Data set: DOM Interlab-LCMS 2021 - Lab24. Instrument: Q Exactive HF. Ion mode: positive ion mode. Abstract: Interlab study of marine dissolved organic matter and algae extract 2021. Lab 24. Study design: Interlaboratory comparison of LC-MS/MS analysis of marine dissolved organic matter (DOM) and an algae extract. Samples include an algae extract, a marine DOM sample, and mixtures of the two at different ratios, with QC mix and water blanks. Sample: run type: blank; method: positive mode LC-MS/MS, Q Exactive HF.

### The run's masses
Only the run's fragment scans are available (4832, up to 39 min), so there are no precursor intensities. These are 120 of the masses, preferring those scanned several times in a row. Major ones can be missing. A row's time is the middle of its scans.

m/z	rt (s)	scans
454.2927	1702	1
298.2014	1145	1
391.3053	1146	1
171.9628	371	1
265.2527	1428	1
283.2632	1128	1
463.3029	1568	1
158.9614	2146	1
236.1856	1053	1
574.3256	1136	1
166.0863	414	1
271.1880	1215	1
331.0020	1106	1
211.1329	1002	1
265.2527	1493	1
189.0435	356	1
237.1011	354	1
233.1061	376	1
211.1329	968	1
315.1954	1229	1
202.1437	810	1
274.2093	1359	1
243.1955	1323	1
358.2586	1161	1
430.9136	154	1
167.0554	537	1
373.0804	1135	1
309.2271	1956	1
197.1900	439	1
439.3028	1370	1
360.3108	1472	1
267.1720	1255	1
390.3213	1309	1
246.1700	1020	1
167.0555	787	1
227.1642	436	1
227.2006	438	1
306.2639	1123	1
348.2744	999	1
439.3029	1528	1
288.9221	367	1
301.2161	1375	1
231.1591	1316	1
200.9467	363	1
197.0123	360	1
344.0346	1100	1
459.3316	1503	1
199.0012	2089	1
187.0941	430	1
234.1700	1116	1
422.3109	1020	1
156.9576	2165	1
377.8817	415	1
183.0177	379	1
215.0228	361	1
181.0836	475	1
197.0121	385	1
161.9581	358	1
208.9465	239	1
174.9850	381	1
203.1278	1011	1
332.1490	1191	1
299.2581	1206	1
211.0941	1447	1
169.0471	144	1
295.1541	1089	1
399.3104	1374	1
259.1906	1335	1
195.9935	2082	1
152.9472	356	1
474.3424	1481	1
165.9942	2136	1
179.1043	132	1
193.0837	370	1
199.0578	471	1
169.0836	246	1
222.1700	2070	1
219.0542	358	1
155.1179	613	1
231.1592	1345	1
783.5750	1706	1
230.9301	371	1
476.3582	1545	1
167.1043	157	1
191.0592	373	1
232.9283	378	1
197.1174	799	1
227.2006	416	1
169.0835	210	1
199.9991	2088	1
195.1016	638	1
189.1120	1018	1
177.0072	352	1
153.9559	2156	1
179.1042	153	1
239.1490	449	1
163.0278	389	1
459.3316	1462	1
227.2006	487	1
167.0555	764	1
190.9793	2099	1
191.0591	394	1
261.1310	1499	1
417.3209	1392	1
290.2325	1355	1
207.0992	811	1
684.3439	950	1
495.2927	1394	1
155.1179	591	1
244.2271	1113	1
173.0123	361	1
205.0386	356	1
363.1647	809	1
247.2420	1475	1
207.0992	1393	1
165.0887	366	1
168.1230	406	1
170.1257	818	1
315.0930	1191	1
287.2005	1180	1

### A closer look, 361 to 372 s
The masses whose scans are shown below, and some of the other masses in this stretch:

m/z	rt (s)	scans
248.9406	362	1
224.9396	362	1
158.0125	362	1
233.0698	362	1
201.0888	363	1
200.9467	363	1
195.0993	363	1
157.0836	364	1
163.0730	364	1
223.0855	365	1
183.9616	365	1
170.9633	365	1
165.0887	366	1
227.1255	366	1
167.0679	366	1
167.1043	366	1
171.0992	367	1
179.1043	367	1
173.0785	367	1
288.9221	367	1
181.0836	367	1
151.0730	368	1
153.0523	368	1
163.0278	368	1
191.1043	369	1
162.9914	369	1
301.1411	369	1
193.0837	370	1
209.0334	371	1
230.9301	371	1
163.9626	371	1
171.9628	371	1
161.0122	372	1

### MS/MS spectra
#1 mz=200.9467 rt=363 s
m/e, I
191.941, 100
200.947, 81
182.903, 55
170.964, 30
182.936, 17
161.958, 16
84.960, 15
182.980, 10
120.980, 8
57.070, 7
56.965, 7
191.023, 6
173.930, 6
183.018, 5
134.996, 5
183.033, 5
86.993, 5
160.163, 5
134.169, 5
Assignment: Likely inorganic or metal-containing ion.

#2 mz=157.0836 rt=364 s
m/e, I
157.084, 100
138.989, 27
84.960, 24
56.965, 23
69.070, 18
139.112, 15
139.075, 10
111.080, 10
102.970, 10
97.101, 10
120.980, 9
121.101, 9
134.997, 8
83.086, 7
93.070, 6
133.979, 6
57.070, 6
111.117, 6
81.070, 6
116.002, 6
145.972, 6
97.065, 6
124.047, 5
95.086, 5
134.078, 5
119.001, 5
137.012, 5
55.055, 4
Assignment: Tentative composition C6H14NaO3+. This scan alone may not settle the call.

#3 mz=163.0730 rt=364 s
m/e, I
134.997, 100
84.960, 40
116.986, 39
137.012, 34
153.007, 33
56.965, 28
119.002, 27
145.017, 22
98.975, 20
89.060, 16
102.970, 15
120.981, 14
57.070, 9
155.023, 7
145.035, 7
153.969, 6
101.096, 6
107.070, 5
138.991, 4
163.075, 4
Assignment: Small ions: 107.070 C4H11O3+, 89.060 C4H9O2+, 57.070 C4H9+.

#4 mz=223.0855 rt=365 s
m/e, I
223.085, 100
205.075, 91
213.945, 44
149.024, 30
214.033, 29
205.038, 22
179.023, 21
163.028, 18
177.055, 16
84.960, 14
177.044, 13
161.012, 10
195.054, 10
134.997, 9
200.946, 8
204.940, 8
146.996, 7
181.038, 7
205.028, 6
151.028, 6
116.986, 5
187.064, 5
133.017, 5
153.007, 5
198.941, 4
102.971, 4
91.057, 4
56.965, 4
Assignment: Neutral losses: H2O to 205.075, C2H4 to 195.054, C2H6O to 177.044.

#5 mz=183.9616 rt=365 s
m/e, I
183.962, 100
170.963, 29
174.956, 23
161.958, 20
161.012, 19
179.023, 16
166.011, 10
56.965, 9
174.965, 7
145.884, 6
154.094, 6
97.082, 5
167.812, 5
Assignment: Likely inorganic or metal-containing ion.

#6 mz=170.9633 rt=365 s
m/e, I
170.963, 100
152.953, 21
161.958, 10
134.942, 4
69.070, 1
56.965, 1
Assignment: Likely metal adduct ion.

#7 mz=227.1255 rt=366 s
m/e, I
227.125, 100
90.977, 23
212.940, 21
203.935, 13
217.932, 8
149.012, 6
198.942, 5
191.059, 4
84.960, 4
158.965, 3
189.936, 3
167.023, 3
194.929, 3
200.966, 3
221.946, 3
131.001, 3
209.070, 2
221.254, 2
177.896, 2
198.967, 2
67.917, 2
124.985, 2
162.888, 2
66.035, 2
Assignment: The ion is C10H20NaO4+. Another ion of the same compound would help confirm this.

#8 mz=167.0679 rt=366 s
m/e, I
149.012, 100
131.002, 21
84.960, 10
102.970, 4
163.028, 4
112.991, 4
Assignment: Tentative composition C7H12NaO3+. Another ion of the same compound would help confirm this. Much of the strong signal is not assigned to this ion.

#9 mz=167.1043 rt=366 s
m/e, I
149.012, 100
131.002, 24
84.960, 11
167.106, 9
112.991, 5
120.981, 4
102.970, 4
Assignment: Tentative composition C8H16NaO2+. Another ion of the same compound would help confirm this. Much of the strong signal is not assigned to this ion.

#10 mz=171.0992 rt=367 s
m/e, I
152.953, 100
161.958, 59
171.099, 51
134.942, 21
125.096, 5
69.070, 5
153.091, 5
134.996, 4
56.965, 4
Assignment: No confident match or formula.

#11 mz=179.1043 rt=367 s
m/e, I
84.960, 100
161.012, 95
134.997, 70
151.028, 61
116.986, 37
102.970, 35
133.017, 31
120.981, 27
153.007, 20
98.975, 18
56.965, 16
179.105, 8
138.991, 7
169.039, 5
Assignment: The ion is C9H16NaO2+. Another ion of the same compound would help confirm this. Much of the strong signal is not assigned to this ion.

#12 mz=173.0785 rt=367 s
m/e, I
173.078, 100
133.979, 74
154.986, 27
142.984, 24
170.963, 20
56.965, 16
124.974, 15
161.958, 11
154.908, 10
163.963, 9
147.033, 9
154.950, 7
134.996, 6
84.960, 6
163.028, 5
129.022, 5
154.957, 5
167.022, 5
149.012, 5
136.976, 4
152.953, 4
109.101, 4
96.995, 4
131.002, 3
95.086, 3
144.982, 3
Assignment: Tentative composition C6H14NaO4+. This scan alone may not settle the call.

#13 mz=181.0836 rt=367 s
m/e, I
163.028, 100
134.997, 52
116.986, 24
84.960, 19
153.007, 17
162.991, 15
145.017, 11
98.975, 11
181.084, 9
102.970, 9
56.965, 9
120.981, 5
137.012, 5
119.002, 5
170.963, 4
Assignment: The ion is C8H14NaO3+. Another ion of the same compound would help confirm this. Much of the strong signal is not assigned to this ion.

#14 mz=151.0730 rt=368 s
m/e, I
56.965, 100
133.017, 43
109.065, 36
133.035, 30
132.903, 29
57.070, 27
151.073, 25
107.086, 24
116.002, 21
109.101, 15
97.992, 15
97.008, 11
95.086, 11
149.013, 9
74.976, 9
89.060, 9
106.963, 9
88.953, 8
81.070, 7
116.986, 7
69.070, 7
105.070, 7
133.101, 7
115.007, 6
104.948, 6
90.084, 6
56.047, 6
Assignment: Small ions: 109.065 C7H9O+, 95.086 C7H11+, 89.060 C4H9O2+, 81.070 C6H9+, 69.070 C5H9+, 57.070 C4H9+.

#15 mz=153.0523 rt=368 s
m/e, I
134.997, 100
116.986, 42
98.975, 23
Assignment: Tentative composition C6H10NaO3+. Another ion of the same compound would help confirm this. Much of the strong signal is not assigned to this ion.

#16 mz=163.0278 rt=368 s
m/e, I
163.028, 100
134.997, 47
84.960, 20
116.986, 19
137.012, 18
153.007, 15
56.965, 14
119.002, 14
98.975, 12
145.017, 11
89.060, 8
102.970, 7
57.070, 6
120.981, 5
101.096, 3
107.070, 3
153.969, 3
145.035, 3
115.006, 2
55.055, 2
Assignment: Reads as calcium adduct ion (CaC4H11O4+).

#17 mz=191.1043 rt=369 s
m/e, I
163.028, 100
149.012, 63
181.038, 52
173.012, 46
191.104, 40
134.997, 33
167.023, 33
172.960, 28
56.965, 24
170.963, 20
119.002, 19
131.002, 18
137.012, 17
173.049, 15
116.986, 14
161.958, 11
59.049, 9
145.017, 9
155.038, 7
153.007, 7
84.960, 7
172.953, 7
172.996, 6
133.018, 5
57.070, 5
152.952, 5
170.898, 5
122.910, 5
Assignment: Tentative composition C10H16NaO2+. This scan alone may not settle the call.

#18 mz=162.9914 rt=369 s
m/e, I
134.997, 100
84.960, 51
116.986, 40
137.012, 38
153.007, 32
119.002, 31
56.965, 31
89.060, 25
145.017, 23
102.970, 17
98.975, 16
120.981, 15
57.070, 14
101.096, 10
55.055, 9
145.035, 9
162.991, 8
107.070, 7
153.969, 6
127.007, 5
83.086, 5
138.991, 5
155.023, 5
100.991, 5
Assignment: Neutral losses: CO to 134.997, CO2 to 119.002, CH2O2 to 116.986, C2H4O2 to 102.970.

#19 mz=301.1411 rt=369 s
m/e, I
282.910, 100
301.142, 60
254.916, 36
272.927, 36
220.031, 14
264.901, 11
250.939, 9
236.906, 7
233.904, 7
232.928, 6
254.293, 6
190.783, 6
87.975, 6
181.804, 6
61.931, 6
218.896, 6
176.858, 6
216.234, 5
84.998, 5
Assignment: The ion is C16H22NaO4+. Another ion of the same compound would help confirm this. Much of the strong signal is not assigned to this ion.

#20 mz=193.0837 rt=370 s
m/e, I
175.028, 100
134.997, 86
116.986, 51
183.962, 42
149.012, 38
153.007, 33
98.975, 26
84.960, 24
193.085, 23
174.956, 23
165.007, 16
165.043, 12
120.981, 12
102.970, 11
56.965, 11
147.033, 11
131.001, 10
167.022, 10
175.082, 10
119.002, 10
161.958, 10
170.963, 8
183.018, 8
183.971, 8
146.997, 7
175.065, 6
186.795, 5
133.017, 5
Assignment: Tentative composition C9H14NaO3+. Another ion of the same compound would help confirm this. Much of the strong signal is not assigned to this ion.

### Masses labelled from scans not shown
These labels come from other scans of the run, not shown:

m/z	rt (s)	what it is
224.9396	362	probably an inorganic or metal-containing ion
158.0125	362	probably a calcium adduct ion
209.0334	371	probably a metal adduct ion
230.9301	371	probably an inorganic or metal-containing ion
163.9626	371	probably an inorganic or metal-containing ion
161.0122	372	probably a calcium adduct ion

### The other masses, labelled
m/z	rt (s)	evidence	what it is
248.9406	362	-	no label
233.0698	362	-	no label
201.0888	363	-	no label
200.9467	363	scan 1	probably an inorganic or metal-containing ion
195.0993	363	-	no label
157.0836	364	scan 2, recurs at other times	tentatively C6H14NaO3+ (perhaps background, or a peak's tail)
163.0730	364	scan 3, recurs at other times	no label (perhaps background, or a peak's tail)
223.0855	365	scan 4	no label
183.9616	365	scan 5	probably an inorganic or metal-containing ion
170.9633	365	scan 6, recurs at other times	probably a metal adduct ion (perhaps background, or a peak's tail)
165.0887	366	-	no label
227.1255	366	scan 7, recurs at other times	probably C10H20NaO4+ (perhaps background, or a peak's tail)
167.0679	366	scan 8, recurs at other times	tentatively C7H12NaO3+ (the spectrum may be mixed) (perhaps background, or a peak's tail)
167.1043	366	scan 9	tentatively C8H16NaO2+ (the spectrum may be mixed)
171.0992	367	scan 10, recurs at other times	no label (perhaps background, or a peak's tail)
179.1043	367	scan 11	probably C9H16NaO2+ (the spectrum may be mixed)
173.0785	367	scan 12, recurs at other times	tentatively C6H14NaO4+ (perhaps background, or a peak's tail)
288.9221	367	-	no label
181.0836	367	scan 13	probably C8H14NaO3+ (the spectrum may be mixed)
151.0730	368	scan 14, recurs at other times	no label (perhaps background, or a peak's tail)
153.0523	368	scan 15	tentatively C6H10NaO3+ (the spectrum may be mixed)
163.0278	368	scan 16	probably a calcium adduct ion
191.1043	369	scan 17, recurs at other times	tentatively C10H16NaO2+ (perhaps background, or a peak's tail)
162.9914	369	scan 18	no label
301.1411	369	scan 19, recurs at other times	probably C16H22NaO4+ (the spectrum may be mixed) (perhaps background, or a peak's tail)
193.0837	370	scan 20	tentatively C9H14NaO3+ (the spectrum may be mixed)
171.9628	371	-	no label